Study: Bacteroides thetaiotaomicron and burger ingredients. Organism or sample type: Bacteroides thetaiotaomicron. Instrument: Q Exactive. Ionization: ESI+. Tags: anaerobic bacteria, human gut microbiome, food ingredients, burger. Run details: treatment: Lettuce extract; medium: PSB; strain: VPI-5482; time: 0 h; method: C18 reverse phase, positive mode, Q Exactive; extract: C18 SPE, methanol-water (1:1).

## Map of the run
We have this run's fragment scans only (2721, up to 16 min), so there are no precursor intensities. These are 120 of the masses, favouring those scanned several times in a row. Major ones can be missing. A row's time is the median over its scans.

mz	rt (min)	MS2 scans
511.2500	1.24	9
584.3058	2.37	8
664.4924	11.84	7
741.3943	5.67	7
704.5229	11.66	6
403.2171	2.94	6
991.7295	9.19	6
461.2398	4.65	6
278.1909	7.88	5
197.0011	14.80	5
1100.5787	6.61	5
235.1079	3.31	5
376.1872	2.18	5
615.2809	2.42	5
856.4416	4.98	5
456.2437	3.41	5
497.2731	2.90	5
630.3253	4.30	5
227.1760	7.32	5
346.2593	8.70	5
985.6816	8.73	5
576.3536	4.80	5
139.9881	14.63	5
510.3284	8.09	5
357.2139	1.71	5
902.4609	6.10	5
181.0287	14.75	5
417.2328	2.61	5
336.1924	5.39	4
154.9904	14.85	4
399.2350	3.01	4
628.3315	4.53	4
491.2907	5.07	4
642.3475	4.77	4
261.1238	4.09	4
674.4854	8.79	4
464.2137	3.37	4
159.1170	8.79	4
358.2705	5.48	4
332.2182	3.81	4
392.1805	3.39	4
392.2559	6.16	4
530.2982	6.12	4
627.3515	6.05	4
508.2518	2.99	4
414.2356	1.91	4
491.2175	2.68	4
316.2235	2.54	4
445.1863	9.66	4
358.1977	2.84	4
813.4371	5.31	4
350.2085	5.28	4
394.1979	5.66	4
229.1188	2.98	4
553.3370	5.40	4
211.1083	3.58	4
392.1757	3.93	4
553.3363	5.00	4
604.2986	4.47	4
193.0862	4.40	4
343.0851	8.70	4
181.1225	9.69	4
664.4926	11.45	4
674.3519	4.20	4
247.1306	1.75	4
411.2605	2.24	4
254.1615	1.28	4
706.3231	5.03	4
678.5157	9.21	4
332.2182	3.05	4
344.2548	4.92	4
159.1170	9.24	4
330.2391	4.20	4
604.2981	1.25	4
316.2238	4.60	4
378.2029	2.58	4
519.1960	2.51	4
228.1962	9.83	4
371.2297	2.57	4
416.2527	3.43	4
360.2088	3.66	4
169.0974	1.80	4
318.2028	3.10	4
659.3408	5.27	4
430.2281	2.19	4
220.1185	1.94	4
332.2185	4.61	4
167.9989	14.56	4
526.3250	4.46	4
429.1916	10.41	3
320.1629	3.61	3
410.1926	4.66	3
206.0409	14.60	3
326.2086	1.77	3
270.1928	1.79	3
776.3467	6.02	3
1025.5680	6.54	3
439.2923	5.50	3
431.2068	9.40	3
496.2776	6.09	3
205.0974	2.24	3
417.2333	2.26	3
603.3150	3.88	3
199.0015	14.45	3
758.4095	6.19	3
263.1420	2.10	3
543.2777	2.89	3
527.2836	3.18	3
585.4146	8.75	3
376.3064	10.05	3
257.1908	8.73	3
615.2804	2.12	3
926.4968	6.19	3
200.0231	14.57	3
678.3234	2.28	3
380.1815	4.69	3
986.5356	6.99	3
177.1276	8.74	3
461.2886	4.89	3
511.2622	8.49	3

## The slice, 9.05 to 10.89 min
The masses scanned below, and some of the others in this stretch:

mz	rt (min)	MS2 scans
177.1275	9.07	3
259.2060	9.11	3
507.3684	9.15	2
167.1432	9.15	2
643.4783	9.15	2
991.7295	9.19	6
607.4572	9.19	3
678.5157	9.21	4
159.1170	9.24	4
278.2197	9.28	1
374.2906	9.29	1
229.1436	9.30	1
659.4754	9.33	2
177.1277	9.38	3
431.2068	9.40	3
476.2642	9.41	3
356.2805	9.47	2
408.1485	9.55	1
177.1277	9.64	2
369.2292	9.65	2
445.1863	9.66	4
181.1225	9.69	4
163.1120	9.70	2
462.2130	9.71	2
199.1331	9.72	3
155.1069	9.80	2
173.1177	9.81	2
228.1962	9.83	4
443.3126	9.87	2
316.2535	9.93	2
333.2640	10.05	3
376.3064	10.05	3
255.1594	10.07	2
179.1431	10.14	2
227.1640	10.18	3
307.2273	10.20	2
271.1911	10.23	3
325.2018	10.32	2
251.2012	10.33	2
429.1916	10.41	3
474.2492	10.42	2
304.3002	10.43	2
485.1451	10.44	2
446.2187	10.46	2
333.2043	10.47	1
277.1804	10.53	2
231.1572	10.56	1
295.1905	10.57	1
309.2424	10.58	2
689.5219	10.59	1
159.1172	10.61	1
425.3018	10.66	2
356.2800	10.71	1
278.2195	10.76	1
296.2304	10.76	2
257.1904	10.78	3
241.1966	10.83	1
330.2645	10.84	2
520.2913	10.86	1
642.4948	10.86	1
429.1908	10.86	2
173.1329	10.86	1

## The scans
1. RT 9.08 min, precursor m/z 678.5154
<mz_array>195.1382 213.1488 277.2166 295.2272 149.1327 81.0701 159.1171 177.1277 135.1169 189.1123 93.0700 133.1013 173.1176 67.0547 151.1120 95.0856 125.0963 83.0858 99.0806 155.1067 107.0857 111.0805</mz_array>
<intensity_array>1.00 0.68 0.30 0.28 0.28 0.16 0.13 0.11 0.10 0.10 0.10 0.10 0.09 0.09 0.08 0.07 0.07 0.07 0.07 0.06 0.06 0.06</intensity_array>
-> Likely formula C36H68O10 ([M+NH4]+, ion C36H72NO10+). Confidence 0.74.
Annotated peaks:
- 295.2272 C18H31O3+
- 277.2166 C18H29O2+
- 213.1488 C12H21O3+
- 195.1382 C12H19O2+
- 189.1123 C9H17O4+
- 177.1277 C12H17O+
- 173.1176 C9H17O3+
- 159.1171 C12H15+
- 155.1067 C9H15O2+
- 151.1120 C10H15O+
- 149.1327 C11H17+
- 135.1169 C10H15+
- 133.1013 C10H13+
- 125.0963 C8H13O+
- 111.0805 C7H11O+
- 107.0857 C8H11+
- 99.0806 C6H11O+
- 95.0856 C7H11+
- 93.0700 C7H9+
- 83.0858 C6H11+
- 81.0701 C6H9+
- 67.0547 C5H7+

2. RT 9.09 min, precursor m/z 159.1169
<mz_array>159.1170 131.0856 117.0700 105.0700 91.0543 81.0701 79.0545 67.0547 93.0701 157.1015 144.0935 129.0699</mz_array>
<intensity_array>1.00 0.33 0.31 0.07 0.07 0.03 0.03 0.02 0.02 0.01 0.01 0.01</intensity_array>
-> The ion is C12H15+. Confidence 1.00.
Annotated peaks:
- 159.1170 C12H15+ precursor
- 131.0856 C10H11+ loss of C2H4
- 117.0700 C9H9+ loss of C3H6
- 105.0700 C8H9+ loss of C4H6
- 93.0701 C7H9+ loss of C5H6
- 91.0543 C7H7+ loss of C5H8
- 81.0701 C6H9+ loss of C6H6
- 79.0545 C6H7+ loss of C6H8
- 67.0547 C5H7+ loss of C7H8

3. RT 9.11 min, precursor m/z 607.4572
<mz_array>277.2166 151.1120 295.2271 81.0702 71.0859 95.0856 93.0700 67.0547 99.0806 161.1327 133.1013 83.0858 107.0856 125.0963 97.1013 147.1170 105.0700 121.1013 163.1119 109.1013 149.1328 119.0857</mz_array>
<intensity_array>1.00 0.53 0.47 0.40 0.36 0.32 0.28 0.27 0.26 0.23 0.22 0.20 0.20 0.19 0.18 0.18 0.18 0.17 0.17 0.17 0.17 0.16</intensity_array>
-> The ion is C36H63O7+. This ion alone may not settle the call. Confidence 0.93.
Annotated peaks:
- 295.2271 C18H31O3+
- 277.2166 C18H29O2+
- 163.1119 C11H15O+
- 161.1327 C12H17+
- 151.1120 C10H15O+
- 149.1328 C11H17+
- 147.1170 C11H15+
- 133.1013 C10H13+
- 125.0963 C8H13O+
- 121.1013 C9H13+
- 119.0857 C9H11+
- 109.1013 C8H13+
- 107.0856 C8H11+
- 105.0700 C8H9+
- 99.0806 C6H11O+
- 97.1013 C7H13+
- 95.0856 C7H11+
- 93.0700 C7H9+
- 83.0858 C6H11+
- 81.0702 C6H9+
- 71.0859 C5H11+
- 67.0547 C5H7+

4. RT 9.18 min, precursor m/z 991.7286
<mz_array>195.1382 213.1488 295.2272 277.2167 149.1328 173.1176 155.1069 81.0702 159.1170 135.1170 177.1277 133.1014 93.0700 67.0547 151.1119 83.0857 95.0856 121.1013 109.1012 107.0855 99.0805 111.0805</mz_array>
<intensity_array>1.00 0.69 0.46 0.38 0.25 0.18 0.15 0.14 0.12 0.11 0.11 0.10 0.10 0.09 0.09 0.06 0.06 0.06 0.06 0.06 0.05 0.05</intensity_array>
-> By mass alone: 173.1176 C9H17O3+, 159.1170 C12H15+, 155.1069 C9H15O2+, 151.1119 C10H15O+, 149.1328 C11H17+, 135.1170 C10H15+, 133.1014 C10H13+, 121.1013 C9H13+, 109.1012 C8H13+, 107.0855 C8H11+, 99.0805 C6H11O+, 95.0856 C7H11+, 93.0700 C7H9+, 83.0857 C6H11+, 81.0702 C6H9+, 67.0547 C5H7+. No confident formula. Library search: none.

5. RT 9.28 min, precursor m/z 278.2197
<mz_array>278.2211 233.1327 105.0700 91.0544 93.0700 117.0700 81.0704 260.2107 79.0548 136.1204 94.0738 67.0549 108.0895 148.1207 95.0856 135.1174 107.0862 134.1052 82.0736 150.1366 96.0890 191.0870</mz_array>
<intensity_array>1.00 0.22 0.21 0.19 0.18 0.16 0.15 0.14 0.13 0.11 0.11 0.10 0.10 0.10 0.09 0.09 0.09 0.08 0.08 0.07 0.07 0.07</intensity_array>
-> Ion formula probably C18H29O2+. The selected precursor is its M+1 isotope peak. Confidence 0.81.

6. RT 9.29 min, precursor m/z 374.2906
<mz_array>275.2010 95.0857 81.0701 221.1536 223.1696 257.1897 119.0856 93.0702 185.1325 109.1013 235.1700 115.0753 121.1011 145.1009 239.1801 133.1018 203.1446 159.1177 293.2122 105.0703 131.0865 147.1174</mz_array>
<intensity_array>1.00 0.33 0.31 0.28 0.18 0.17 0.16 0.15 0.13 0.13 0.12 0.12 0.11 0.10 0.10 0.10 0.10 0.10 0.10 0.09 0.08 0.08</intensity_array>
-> Likely formula C20H36O5 ([M+NH4]+, ion C20H40NO5+). Confidence 0.88.
Annotated peaks:
- 293.2122 C18H29O3+
- 275.2010 C18H27O2+
- 257.1897 C18H25O+
- 185.1325 C14H17+
- 159.1177 C12H15+
- 147.1174 C11H15+
- 145.1009 C11H13+
- 133.1018 C10H13+
- 131.0865 C10H11+
- 121.1011 C9H13+
- 119.0856 C9H11+
- 115.0753 C6H11O2+
- 109.1013 C8H13+
- 105.0703 C8H9+
- 95.0857 C7H11+
- 93.0702 C7H9+
- 81.0701 C6H9+

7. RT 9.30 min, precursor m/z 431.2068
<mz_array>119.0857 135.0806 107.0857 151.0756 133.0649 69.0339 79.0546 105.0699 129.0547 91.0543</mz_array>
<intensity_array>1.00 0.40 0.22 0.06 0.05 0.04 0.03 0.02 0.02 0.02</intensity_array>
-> Ion formula probably C24H31O7+. Confidence 0.63.
Annotated peaks:
- 151.0756 C9H11O2+
- 135.0806 C9H11O+
- 133.0649 C9H9O+
- 119.0857 C9H11+
- 107.0857 C8H11+
- 69.0339 C4H5O+

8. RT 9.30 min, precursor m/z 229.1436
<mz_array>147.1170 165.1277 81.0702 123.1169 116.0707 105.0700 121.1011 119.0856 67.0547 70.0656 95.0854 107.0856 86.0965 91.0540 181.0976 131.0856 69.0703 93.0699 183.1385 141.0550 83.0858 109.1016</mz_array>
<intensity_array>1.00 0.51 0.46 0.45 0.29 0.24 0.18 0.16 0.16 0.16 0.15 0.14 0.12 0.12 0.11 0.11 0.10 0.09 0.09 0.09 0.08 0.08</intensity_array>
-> Neutral losses: CH2O2 + H2O to 165.1277. By mass alone: 165.1277 C11H17O+, 141.0550 C7H9O3+, 123.1169 C9H15+, 121.1011 C9H13+, 109.1016 C8H13+, 107.0856 C8H11+, 95.0854 C7H11+, 93.0699 C7H9+, 86.0965 C5H12N+, 83.0858 C6H11+, 81.0702 C6H9+, 70.0656 C4H8N+, 69.0703 C5H9+, 67.0547 C5H7+. No confident formula. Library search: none.

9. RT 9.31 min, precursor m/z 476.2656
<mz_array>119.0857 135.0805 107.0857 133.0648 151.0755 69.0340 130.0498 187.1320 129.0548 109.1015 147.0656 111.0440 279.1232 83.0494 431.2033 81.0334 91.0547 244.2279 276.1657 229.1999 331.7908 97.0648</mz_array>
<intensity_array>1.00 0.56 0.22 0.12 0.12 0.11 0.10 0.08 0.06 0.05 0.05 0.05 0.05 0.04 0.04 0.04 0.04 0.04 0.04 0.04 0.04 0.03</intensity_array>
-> Ion formula probably C26H38NO7+. Confidence 0.61.
Annotated peaks:
- 279.1232 C15H19O5+
- 151.0755 C9H11O2+
- 147.0656 C6H11O4+
- 135.0805 C9H11O+
- 133.0648 C9H9O+
- 129.0548 C6H9O3+
- 119.0857 C9H11+
- 111.0440 C6H7O2+
- 109.1015 C8H13+
- 107.0857 C8H11+
- 83.0494 C5H7O+
- 69.0340 C4H5O+

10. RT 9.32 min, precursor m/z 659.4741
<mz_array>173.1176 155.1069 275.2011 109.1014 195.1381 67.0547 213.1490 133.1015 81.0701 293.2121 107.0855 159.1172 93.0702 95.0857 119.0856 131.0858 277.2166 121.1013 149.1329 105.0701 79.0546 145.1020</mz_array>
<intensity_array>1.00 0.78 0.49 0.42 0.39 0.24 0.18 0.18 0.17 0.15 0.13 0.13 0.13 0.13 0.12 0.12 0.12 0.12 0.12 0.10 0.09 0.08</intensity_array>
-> Tentative formulas, best first: C36H67O10+, score 0.82. The first would be C36H66O10 as [M+H]+. Under C36H67O10+: peaks explained: 293.2121 C18H29O3+, 277.2166 C18H29O2+, 275.2011 C18H27O2+, 213.1490 C12H21O3+, 195.1381 C12H19O2+, 173.1176 C9H17O3+, 159.1172 C12H15+, 155.1069 C9H15O2+, 149.1329 C11H17+, 145.1020 C11H13+, 133.1015 C10H13+, 131.0858 C10H11+, 121.1013 C9H13+, 119.0856 C9H11+, 109.1014 C8H13+, 107.0855 C8H11+, 105.0701 C8H9+, 95.0857 C7H11+, 93.0702 C7H9+, 81.0701 C6H9+, 79.0546 C6H7+, 67.0547 C5H7+. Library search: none.

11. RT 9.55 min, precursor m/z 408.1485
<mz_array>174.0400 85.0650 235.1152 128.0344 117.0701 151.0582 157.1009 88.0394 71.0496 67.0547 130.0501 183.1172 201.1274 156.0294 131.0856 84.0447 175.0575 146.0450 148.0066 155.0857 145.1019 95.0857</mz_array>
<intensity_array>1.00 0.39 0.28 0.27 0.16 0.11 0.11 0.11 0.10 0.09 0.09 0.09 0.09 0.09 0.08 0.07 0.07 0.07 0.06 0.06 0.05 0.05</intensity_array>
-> Tentative formulas, best first: C20H26NO6S+, score 0.74. Under C20H26NO6S+: fragment formulas: 235.1152 C14H19OS+, 201.1274 C14H17O+, 183.1172 C14H15+, 175.0575 C11H11S+, 174.0400 C6H8NO5+, 157.1009 C12H13+, 156.0294 C6H6NO4+, 155.0857 C12H11+, 151.0582 C9H11S+, 148.0066 C4H6NO3S+, 146.0450 C5H8NO4+, 145.1019 C11H13+, 131.0856 C10H11+, 130.0501 C5H8NO3+, 128.0344 C5H6NO3+, 117.0701 C9H9+, 95.0857 C7H11+, 88.0394 C3H6NO2+, 85.0650 C5H9O+, 84.0447 C4H6NO+, 71.0496 C4H7O+, 67.0547 C5H7+. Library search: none.

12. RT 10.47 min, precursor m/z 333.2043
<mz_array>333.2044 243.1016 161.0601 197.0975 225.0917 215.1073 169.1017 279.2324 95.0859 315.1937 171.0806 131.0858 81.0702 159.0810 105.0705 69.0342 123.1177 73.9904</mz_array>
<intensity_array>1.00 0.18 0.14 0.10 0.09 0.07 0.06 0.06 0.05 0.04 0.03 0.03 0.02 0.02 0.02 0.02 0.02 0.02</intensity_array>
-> The ion is C18H30NaO4+. This ion alone may not settle the call.

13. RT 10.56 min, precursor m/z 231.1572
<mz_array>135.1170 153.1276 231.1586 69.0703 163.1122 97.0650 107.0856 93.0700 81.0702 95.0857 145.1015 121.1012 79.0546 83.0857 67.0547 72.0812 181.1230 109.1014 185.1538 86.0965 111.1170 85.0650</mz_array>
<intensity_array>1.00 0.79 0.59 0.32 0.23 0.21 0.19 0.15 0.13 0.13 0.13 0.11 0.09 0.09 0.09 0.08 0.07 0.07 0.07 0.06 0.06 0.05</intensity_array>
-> By mass alone: 86.0965 C5H12N+, 72.0812 C4H10N+. No confident formula. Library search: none.

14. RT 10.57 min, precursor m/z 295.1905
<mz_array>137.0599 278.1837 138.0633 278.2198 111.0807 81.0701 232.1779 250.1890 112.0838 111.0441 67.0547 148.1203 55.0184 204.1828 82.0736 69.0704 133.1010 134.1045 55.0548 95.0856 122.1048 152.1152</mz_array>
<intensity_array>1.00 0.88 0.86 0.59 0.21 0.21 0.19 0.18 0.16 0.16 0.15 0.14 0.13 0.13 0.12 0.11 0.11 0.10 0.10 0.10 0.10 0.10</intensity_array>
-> Likely formula C17H26O4 ([M+H]+, ion C17H27O4+). Some main peaks are unassigned, so the spectrum may be mixed.

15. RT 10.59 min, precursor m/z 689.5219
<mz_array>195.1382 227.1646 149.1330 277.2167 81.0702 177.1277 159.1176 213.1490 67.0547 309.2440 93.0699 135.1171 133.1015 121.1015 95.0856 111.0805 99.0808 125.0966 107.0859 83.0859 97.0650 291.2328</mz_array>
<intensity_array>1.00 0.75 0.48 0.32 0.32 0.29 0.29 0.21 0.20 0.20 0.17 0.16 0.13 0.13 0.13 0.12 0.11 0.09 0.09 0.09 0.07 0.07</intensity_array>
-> Ion formula probably C38H73O10+. A better scan would help confirm this. Confidence 0.73.
Annotated peaks:
- 309.2440 C19H33O3+
- 291.2328 C19H31O2+
- 277.2167 C18H29O2+
- 227.1646 C13H23O3+
- 213.1490 C12H21O3+
- 195.1382 C12H19O2+
- 177.1277 C12H17O+
- 159.1176 C12H15+
- 149.1330 C11H17+
- 135.1171 C10H15+
- 133.1015 C10H13+
- 125.0966 C8H13O+
- 121.1015 C9H13+
- 111.0805 C7H11O+
- 107.0859 C8H11+
- 99.0808 C6H11O+
- 97.0650 C6H9O+
- 95.0856 C7H11+
- 93.0699 C7H9+
- 83.0859 C6H11+
- 81.0702 C6H9+
- 67.0547 C5H7+

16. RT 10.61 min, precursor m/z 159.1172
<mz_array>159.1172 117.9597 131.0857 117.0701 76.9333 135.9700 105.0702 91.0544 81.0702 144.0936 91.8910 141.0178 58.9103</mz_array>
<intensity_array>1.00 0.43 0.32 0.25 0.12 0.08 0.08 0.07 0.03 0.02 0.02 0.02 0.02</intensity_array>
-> The ion is C12H15+. Confidence 0.96.
Annotated peaks:
- 159.1172 C12H15+ precursor
- 131.0857 C10H11+ loss of C2H4
- 117.0701 C9H9+ loss of C3H6
- 105.0702 C8H9+ loss of C4H6
- 91.0544 C7H7+ loss of C5H8
- 81.0702 C6H9+ loss of C6H6

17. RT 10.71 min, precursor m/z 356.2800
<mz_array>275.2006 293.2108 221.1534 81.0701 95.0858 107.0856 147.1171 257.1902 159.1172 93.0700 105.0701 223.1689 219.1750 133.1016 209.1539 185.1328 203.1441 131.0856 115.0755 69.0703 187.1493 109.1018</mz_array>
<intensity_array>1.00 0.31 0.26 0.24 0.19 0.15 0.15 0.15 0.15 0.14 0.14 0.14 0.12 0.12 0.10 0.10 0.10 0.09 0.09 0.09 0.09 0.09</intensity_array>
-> Likely formula C20H34O4 ([M+NH4]+, ion C20H38NO4+). Confidence 0.82.
Annotated peaks:
- 293.2108 C18H29O3+
- 275.2006 C18H27O2+
- 257.1902 C18H25O+
- 223.1689 C14H23O2+
- 209.1539 C13H21O2+
- 187.1493 C14H19+
- 185.1328 C14H17+
- 159.1172 C12H15+
- 147.1171 C11H15+
- 133.1016 C10H13+
- 131.0856 C10H11+
- 115.0755 C6H11O2+
- 109.1018 C8H13+
- 107.0856 C8H11+
- 105.0701 C8H9+
- 95.0858 C7H11+
- 93.0700 C7H9+
- 81.0701 C6H9+
- 69.0703 C5H9+

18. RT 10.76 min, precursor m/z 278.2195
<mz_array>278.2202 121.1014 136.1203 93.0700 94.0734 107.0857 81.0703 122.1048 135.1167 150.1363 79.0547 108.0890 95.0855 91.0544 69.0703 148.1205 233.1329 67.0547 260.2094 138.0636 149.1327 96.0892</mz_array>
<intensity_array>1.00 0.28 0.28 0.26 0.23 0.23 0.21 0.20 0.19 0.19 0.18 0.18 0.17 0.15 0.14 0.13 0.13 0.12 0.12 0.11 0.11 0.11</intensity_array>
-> The ion is C18H29O2+. The selected precursor is its M+1 isotope peak. Confidence 0.98.

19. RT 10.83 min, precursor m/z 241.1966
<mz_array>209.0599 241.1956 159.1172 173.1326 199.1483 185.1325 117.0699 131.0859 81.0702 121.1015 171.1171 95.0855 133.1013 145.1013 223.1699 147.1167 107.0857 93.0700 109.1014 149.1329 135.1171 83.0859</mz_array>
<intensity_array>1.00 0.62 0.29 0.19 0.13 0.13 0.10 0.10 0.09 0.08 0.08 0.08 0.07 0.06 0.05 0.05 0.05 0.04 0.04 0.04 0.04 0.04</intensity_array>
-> Ion formula probably C18H25+.

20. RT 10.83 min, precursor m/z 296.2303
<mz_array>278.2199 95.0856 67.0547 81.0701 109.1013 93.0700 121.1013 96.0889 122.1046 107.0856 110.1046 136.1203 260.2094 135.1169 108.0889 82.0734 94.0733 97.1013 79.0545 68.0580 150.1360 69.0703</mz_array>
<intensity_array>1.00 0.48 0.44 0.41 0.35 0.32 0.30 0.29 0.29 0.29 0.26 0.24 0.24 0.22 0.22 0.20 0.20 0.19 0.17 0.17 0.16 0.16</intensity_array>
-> The ion is C18H31O3+. The selected precursor is its M+1 isotope peak. Confidence 0.98.

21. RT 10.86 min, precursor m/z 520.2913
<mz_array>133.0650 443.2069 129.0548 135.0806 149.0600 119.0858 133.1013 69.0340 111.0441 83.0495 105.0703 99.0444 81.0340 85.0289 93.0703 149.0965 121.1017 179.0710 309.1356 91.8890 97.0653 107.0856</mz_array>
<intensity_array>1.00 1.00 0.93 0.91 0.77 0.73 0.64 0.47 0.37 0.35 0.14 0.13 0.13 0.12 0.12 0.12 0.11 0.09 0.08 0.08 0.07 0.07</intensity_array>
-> Likely formula C28H38O8 ([M+NH4]+, ion C28H42NO8+). Confidence 0.77.
Annotated peaks:
- 443.2069 C25H31O7+
- 179.0710 C10H11O3+
- 149.0965 C10H13O+
- 149.0600 C9H9O2+
- 135.0806 C9H11O+
- 133.1013 C10H13+
- 133.0650 C9H9O+
- 129.0548 C6H9O3+
- 121.1017 C9H13+
- 119.0858 C9H11+
- 111.0441 C6H7O2+
- 107.0856 C8H11+
- 105.0703 C8H9+
- 99.0444 C5H7O2+
- 97.0653 C6H9O+
- 93.0703 C7H9+
- 85.0289 C4H5O2+
- 83.0495 C5H7O+
- 81.0340 C5H5O+
- 69.0340 C4H5O+

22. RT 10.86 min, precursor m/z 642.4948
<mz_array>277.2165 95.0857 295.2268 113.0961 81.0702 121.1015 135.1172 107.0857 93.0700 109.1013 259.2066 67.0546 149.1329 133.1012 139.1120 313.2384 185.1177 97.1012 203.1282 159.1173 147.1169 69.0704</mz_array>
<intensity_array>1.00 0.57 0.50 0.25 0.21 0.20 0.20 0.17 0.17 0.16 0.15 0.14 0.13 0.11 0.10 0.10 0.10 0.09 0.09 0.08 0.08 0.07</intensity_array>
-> Ion formula probably C36H68NO8+. This ion alone may not settle the call. Confidence 0.89.
Annotated peaks:
- 313.2384 C18H33O4+
- 295.2268 C18H31O3+
- 277.2165 C18H29O2+
- 259.2066 C18H27O+
- 203.1282 C10H19O4+
- 185.1177 C10H17O3+
- 159.1173 C12H15+
- 149.1329 C11H17+
- 147.1169 C11H15+
- 139.1120 C9H15O+
- 135.1172 C10H15+
- 133.1012 C10H13+
- 121.1015 C9H13+
- 113.0961 C7H13O+
- 109.1013 C8H13+
- 107.0857 C8H11+
- 97.1012 C7H13+
- 95.0857 C7H11+
- 93.0700 C7H9+
- 81.0702 C6H9+
- 69.0704 C5H9+
- 67.0546 C5H7+

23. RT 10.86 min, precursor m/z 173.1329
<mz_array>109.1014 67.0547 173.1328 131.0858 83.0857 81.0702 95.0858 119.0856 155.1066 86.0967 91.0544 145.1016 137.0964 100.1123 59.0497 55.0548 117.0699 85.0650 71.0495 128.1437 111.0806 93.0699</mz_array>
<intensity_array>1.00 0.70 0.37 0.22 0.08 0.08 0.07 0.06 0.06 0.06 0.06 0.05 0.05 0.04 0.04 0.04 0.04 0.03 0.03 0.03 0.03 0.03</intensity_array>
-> Ion formula probably C13H17+. Possibly formed in the source. Confidence 0.74.
Annotated peaks:
- 173.1328 C13H17+ precursor
- 145.1016 C11H13+ loss of C2H4
- 131.0858 C10H11+ loss of C3H6
- 119.0856 C9H11+ loss of C4H6
- 109.1014 C8H13+ loss of C5H4
- 95.0858 C7H11+ loss of C6H6
- 91.0544 C7H7+ loss of C6H10
- 83.0857 C6H11+ loss of C7H6
- 81.0702 C6H9+ loss of C7H8
- 67.0547 C5H7+

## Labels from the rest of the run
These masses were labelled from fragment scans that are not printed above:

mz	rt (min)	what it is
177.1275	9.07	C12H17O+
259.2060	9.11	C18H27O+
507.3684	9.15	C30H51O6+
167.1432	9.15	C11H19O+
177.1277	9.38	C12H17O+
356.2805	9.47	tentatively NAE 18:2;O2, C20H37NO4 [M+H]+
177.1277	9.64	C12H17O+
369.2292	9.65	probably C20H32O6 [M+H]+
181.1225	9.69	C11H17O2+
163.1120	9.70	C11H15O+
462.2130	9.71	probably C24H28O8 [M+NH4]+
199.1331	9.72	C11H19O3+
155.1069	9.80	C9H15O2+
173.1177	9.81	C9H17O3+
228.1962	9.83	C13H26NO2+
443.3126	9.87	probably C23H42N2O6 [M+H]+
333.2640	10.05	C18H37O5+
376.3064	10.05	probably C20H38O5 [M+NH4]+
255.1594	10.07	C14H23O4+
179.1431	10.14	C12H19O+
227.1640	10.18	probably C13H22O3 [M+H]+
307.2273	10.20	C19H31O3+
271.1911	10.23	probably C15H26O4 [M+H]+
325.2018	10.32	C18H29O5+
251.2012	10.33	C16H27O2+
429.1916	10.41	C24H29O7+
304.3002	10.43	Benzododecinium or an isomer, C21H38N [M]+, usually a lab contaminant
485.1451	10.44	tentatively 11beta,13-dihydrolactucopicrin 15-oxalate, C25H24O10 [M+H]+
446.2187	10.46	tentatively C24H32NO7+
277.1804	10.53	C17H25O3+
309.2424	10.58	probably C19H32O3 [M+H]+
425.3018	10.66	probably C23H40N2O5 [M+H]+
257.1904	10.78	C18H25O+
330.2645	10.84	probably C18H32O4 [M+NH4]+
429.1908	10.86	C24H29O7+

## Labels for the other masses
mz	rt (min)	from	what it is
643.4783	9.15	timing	probably [M+H-H2O]+ of the molecule that gives 678.5157 (C36H68O10)
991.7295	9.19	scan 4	unknown
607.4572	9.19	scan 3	probably C36H63O7+
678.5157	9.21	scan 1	probably C36H68O10 [M+NH4]+
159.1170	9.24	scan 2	C12H15+
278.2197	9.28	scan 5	perhaps an isotope peak of C18H29O2+
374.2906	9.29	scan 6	probably C20H36O5 [M+NH4]+
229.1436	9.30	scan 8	unknown
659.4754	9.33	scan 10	unknown
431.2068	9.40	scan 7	tentatively C24H31O7+
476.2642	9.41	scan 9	tentatively C26H38NO7+
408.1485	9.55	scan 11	unknown
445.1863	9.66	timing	probably [M+H]+ of the molecule that gives 462.2130 (C24H28O8)
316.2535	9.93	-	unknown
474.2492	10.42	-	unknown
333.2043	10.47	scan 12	probably C18H30NaO4+
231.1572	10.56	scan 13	unknown
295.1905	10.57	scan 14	probably C17H26O4 [M+H]+ (the spectrum may be mixed)
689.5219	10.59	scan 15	tentatively C38H73O10+
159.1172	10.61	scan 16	C12H15+
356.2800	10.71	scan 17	probably C20H34O4 [M+NH4]+
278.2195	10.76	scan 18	perhaps an isotope peak of C18H29O2+
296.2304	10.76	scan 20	perhaps an isotope peak of C18H31O3+
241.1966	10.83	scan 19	tentatively C18H25+
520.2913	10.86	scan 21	probably C28H38O8 [M+NH4]+
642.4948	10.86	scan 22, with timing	probably [2M+NH4]+ of the molecule that gives 330.2645 (C18H32O4)
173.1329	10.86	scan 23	tentatively C13H17+

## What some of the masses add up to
- At 9.21 min, 2 masses probably come from one molecule, C36H68O10: 678.5157 [M+NH4]+ and 643.4783 [M+H-H2O]+.
- At 9.71 min, 2 masses probably come from one molecule, C24H28O8: 462.2130 [M+NH4]+ and 445.1863 [M+H]+.
- At 10.84 min, 2 masses probably come from one molecule, C18H32O4: 330.2645 [M+NH4]+ and 642.4948 [2M+NH4]+.